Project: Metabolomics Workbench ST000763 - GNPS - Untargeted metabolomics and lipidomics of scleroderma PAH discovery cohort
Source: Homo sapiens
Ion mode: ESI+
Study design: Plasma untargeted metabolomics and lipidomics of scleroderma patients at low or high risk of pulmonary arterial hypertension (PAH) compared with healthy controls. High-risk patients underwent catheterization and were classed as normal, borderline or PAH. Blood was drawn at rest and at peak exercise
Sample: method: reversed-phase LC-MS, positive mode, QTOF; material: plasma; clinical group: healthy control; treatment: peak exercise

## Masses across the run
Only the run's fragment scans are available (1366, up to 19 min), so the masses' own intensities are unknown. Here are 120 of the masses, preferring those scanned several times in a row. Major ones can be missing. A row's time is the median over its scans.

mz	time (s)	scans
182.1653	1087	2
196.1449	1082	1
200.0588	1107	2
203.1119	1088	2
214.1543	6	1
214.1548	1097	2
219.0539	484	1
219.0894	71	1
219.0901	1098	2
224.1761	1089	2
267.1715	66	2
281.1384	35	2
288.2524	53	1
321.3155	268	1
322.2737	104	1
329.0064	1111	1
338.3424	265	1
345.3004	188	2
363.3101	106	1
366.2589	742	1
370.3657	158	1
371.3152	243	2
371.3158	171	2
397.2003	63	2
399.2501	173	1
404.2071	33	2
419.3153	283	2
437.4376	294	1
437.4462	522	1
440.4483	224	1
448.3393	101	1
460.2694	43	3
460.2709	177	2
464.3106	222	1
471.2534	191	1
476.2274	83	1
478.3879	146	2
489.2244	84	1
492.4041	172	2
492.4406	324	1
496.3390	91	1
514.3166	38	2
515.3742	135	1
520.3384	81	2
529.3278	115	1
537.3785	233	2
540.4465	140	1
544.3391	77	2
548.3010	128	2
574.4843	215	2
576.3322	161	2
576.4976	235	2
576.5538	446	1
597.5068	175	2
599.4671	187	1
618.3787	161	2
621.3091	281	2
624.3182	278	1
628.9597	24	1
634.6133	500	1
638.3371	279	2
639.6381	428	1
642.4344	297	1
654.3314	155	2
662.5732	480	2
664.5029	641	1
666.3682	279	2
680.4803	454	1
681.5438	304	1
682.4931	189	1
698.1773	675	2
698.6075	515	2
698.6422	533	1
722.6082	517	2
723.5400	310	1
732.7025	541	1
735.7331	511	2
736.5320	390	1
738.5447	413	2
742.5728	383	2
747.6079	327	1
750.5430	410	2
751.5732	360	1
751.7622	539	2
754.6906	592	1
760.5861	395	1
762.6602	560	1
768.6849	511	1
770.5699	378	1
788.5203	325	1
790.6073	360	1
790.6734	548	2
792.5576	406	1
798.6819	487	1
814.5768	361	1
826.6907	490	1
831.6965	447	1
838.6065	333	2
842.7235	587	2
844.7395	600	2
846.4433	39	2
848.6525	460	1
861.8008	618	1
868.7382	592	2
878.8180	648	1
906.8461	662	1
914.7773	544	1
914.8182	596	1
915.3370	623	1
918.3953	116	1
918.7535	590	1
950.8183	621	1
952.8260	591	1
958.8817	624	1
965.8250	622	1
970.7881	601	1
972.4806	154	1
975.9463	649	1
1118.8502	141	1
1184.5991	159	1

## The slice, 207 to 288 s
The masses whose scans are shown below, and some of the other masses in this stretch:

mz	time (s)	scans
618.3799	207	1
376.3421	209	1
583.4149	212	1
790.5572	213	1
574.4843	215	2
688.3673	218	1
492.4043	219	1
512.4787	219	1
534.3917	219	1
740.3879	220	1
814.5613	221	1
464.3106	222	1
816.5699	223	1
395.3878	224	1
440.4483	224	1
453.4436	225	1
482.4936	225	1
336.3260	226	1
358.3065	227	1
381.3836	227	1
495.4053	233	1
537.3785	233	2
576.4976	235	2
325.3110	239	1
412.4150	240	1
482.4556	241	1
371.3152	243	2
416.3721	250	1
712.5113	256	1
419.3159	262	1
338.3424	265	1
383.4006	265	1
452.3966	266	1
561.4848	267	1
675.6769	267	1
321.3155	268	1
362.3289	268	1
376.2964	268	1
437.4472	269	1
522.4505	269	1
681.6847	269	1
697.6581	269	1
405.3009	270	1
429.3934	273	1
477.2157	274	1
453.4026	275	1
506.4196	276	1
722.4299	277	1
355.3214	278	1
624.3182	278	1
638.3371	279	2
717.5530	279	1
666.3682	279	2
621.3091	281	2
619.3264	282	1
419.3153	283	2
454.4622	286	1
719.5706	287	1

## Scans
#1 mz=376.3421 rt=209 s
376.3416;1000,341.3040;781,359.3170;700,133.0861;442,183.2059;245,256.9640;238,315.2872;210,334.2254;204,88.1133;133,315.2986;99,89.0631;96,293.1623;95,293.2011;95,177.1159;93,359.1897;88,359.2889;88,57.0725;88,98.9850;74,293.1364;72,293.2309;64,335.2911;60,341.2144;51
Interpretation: C21H46NO4+; most likely C21H42O4 as [M+NH4]+. No structure assigned. A better scan would help confirm this. Estimated probability 0.82.
Peaks:
341.3040: C21H41O3+
359.3170: C21H43O4+
376.3416: precursor

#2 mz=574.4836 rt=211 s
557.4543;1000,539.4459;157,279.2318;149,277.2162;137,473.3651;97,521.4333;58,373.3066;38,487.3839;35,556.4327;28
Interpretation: Composition C36H64NO4+; not identified further. Estimated probability 0.99.
Peaks:
277.2162: C18H29O2+
279.2318: C18H31O2+
473.3651: C30H49O4+
521.4333: C36H57O2+
539.4459: C36H59O3+
557.4543: C36H61O4+

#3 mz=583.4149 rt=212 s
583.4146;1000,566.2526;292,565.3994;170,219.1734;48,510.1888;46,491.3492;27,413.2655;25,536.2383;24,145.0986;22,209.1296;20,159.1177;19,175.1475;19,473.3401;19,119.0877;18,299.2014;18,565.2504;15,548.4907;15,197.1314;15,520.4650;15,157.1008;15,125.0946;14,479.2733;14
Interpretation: Best ion formula, uncertain: C40H55O3+.

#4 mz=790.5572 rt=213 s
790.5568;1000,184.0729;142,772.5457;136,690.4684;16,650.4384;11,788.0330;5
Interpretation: Best ion formula, uncertain: C42H81NO10P+. Estimated probability 0.90.
Peaks:
184.0729: C5H15NO4P+
650.4384: C33H65NO9P+
690.4684: C36H69NO9P+
772.5457: C42H79NO9P+
790.5568: precursor

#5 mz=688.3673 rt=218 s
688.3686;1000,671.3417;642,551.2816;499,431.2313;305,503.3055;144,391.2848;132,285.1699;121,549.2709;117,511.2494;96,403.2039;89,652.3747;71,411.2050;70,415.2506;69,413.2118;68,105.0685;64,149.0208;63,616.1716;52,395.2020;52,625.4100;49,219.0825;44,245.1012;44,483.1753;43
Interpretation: Losses from the precursor: NH3 to 671.3417. Candidate ion formulas, none certain: C32H59NNaO11S+, score 0.11. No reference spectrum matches.

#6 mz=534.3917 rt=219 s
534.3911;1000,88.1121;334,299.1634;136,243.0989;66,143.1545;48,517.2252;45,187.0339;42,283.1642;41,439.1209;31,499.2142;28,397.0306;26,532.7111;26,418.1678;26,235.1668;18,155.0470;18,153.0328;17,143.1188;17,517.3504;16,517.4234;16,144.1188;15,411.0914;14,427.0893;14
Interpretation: Small ions: 143.1545 C8H19N2+, 143.1188 C7H15N2O+, 88.1121 C5H14N+. Formula: undetermined. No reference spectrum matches.

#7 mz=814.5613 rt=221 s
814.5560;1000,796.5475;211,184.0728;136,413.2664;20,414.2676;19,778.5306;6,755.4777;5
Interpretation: Best ion formula, uncertain: C44H81NO10P+. Estimated probability 0.83.
Peaks:
184.0728: C5H15NO4P+
796.5475: C44H79NO9P+
814.5560: precursor

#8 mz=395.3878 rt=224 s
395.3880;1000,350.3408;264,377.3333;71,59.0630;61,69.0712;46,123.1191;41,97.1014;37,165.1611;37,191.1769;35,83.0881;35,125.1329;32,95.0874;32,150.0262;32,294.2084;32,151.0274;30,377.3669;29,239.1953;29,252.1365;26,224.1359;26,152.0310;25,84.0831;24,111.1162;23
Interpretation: Composition C26H51O2+; not identified further. A better scan would help confirm this.

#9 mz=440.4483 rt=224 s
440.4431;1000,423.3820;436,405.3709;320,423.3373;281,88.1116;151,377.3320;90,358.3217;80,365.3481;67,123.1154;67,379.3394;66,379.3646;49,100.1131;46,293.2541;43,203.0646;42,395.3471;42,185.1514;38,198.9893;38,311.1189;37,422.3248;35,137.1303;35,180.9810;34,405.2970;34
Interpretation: Small ions: 100.1131 C6H14N+, 88.1116 C5H14N+. Formula: undetermined. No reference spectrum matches.

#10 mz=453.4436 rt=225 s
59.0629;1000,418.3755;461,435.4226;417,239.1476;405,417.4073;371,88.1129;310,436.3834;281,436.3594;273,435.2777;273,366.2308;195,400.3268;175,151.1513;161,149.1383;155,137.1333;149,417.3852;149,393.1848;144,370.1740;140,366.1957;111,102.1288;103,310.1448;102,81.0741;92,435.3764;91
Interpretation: Small ions: 137.1333 C10H17+, 102.1288 C6H16N+, 88.1129 C5H14N+. Formula: undetermined. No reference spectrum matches.

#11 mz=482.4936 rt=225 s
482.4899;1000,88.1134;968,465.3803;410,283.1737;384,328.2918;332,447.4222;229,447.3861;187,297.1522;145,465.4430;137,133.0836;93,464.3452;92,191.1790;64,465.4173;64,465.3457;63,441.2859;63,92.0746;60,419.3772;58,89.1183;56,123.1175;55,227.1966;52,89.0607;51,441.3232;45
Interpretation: Small ions: 123.1175 C9H15+, 89.0607 C4H9O2+. Formula: undetermined. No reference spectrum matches.

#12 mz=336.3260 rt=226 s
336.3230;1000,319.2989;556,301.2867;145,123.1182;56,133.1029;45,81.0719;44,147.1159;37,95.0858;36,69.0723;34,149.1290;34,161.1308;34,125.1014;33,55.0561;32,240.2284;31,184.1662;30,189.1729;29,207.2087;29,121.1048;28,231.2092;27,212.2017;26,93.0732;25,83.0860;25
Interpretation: Losses from the precursor: NH3 to 319.2989. Small ions: 95.0858 C7H11+. Candidate ion formulas, none certain: C22H42NO+, score 0.40. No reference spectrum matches.

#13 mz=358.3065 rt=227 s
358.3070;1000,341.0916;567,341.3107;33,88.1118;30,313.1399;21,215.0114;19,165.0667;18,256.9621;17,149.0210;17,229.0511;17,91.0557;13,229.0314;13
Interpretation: Best ion formula, uncertain: C22H41NNaO+. Another ion of the same compound would help confirm this.

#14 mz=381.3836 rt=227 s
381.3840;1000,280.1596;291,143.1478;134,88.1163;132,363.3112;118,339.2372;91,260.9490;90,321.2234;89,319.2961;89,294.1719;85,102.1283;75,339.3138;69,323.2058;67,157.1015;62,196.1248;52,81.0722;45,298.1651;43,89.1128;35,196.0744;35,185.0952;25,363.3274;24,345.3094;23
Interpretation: Small ions: 157.1015 C12H13+, 102.1283 C6H16N+. Formula: undetermined. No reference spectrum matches.

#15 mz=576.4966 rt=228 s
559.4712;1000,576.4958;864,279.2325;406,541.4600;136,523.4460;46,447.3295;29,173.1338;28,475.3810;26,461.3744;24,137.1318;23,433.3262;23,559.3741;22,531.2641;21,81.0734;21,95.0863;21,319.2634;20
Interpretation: C36H66NO4+; most likely C36H62O4 as [M+NH4]+. No structure assigned. Estimated probability 0.96.
Peaks:
279.2325: C18H31O2+
541.4600: C36H61O3+
559.4712: C36H63O4+
576.4958: precursor

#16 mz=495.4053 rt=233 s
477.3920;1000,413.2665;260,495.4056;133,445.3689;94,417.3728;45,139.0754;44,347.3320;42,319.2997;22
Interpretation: Formula only (level 4): ion C30H55O5+; adduct uncertain.
Peaks:
139.0754: C8H11O2+
347.3320: C24H43O+
417.3728: C28H49O2+
445.3689: C29H49O3+
477.3920: C30H53O4+
495.4056: precursor

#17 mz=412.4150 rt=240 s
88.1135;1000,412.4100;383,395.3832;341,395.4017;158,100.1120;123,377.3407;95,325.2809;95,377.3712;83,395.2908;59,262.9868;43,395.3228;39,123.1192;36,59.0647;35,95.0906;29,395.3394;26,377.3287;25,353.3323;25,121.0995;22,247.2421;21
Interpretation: Composition C26H54NO2+; not identified further. A better scan would help confirm this.

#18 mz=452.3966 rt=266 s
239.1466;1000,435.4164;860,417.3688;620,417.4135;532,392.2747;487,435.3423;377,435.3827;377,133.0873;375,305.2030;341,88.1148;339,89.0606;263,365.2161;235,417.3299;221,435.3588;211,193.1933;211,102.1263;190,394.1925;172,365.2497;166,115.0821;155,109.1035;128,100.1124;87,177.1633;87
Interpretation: Best ion formula, uncertain: C24H54NO6+. This spectrum alone may not be enough to confirm it.

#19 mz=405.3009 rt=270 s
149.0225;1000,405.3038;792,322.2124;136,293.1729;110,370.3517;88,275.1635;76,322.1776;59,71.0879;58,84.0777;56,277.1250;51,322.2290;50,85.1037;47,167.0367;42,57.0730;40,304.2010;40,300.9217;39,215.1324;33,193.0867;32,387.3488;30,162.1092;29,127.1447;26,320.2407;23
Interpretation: Candidate ion formulas, none certain: C25H41O4+, score 0.39. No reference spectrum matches.

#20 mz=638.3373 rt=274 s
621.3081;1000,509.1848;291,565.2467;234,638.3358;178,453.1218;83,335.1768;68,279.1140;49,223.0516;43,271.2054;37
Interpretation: Best ion formula, uncertain: C33H54NO7P2+. Estimated probability 0.59.
Peaks:
223.0516: C11H12O3P+
279.1140: C15H20O3P+
453.1218: C21H27O7P2+
509.1848: C25H35O7P2+
565.2467: C29H43O7P2+
621.3081: C33H51O7P2+
638.3358: precursor
Chance of each structure for C33H50O7P2 [M+NH4]+:
CC(C)(C)c1ccc(OP2OCC3(CO2)COP(=O)(Oc2ccc(C(C)(C)C)cc2C(C)(C)C)OC3)c(C(C)(C)C)c1 0.39
other 0.61

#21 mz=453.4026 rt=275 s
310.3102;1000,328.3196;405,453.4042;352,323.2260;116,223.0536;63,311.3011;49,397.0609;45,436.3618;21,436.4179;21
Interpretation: Candidate ion formulas, none certain: C27H53N2O3+, score 0.25. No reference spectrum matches.

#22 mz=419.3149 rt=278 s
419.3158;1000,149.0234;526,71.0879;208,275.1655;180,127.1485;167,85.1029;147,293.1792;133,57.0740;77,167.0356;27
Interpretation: Composition C26H43O4+; not identified further. A better scan would help confirm this. Estimated probability 0.94.
Peaks:
127.1485: C9H19+
149.0234: C8H5O3+
275.1655: C17H23O3+
419.3158: precursor
Chance of each structure for C26H42O4 [M+H]+:
Diisononyl phthalate, CC(C)CCCCCCOC(=O)c1ccccc1C(=O)OCCCCCCC(C)C 0.23
bis(3,4,4-trimethylhexyl) benzene-1,2-dicarboxylate, CCC(C)(C)C(C)CCOC(=O)c1ccccc1C(=O)OCCC(C)C(C)(C)CC 0.06
bis(4,5-dimethylheptyl) benzene-1,2-dicarboxylate, CCC(C)C(C)CCCOC(=O)c1ccccc1C(=O)OCCCC(C)C(C)CC 0.06
other 0.65

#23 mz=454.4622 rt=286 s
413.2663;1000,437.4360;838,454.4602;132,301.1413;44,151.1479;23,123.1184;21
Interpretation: Best ion formula, uncertain: C29H60NO2+. Some main peaks are unassigned, so the spectrum may be mixed.

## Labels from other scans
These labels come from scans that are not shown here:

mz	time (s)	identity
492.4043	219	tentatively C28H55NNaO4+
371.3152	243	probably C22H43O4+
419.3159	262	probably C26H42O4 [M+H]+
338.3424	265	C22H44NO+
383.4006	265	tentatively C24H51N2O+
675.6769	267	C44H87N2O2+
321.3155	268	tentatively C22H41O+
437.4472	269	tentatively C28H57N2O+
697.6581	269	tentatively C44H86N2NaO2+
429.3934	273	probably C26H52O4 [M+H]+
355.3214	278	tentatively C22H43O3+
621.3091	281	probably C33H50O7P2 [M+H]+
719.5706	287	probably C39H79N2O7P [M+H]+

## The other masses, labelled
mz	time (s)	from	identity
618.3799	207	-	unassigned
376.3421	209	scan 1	probably C21H42O4 [M+NH4]+
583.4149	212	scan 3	tentatively C40H55O3+
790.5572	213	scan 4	tentatively C42H81NO10P+
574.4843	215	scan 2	C36H64NO4+
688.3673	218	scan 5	unassigned
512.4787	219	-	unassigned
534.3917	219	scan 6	unassigned
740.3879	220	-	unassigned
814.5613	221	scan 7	tentatively C44H81NO10P+
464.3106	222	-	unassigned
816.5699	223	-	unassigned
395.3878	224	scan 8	probably C26H51O2+
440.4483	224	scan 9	unassigned
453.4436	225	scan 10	unassigned
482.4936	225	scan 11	unassigned
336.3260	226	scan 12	unassigned
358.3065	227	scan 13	tentatively C22H41NNaO+
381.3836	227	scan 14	unassigned
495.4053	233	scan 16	C30H55O5+
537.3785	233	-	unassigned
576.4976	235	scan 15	probably C36H62O4 [M+NH4]+
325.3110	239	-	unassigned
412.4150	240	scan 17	probably C26H54NO2+
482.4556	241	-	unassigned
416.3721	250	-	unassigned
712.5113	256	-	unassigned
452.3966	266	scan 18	tentatively C24H54NO6+
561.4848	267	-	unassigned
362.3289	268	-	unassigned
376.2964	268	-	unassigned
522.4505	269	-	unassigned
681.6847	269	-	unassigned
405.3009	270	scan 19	unassigned
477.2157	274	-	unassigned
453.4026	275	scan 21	unassigned
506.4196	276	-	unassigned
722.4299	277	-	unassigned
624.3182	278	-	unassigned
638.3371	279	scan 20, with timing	probably [M+NH4]+ of the molecule that gives 621.3091 (C33H50O7P2)
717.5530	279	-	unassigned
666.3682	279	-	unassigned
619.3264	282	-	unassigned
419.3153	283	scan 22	probably C26H43O4+
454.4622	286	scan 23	tentatively C29H60NO2+ (the spectrum may be mixed)

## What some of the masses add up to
- At 281 s, 2 masses probably come from one molecule, C33H50O7P2: 621.3091 [M+H]+ and 638.3371 [M+NH4]+.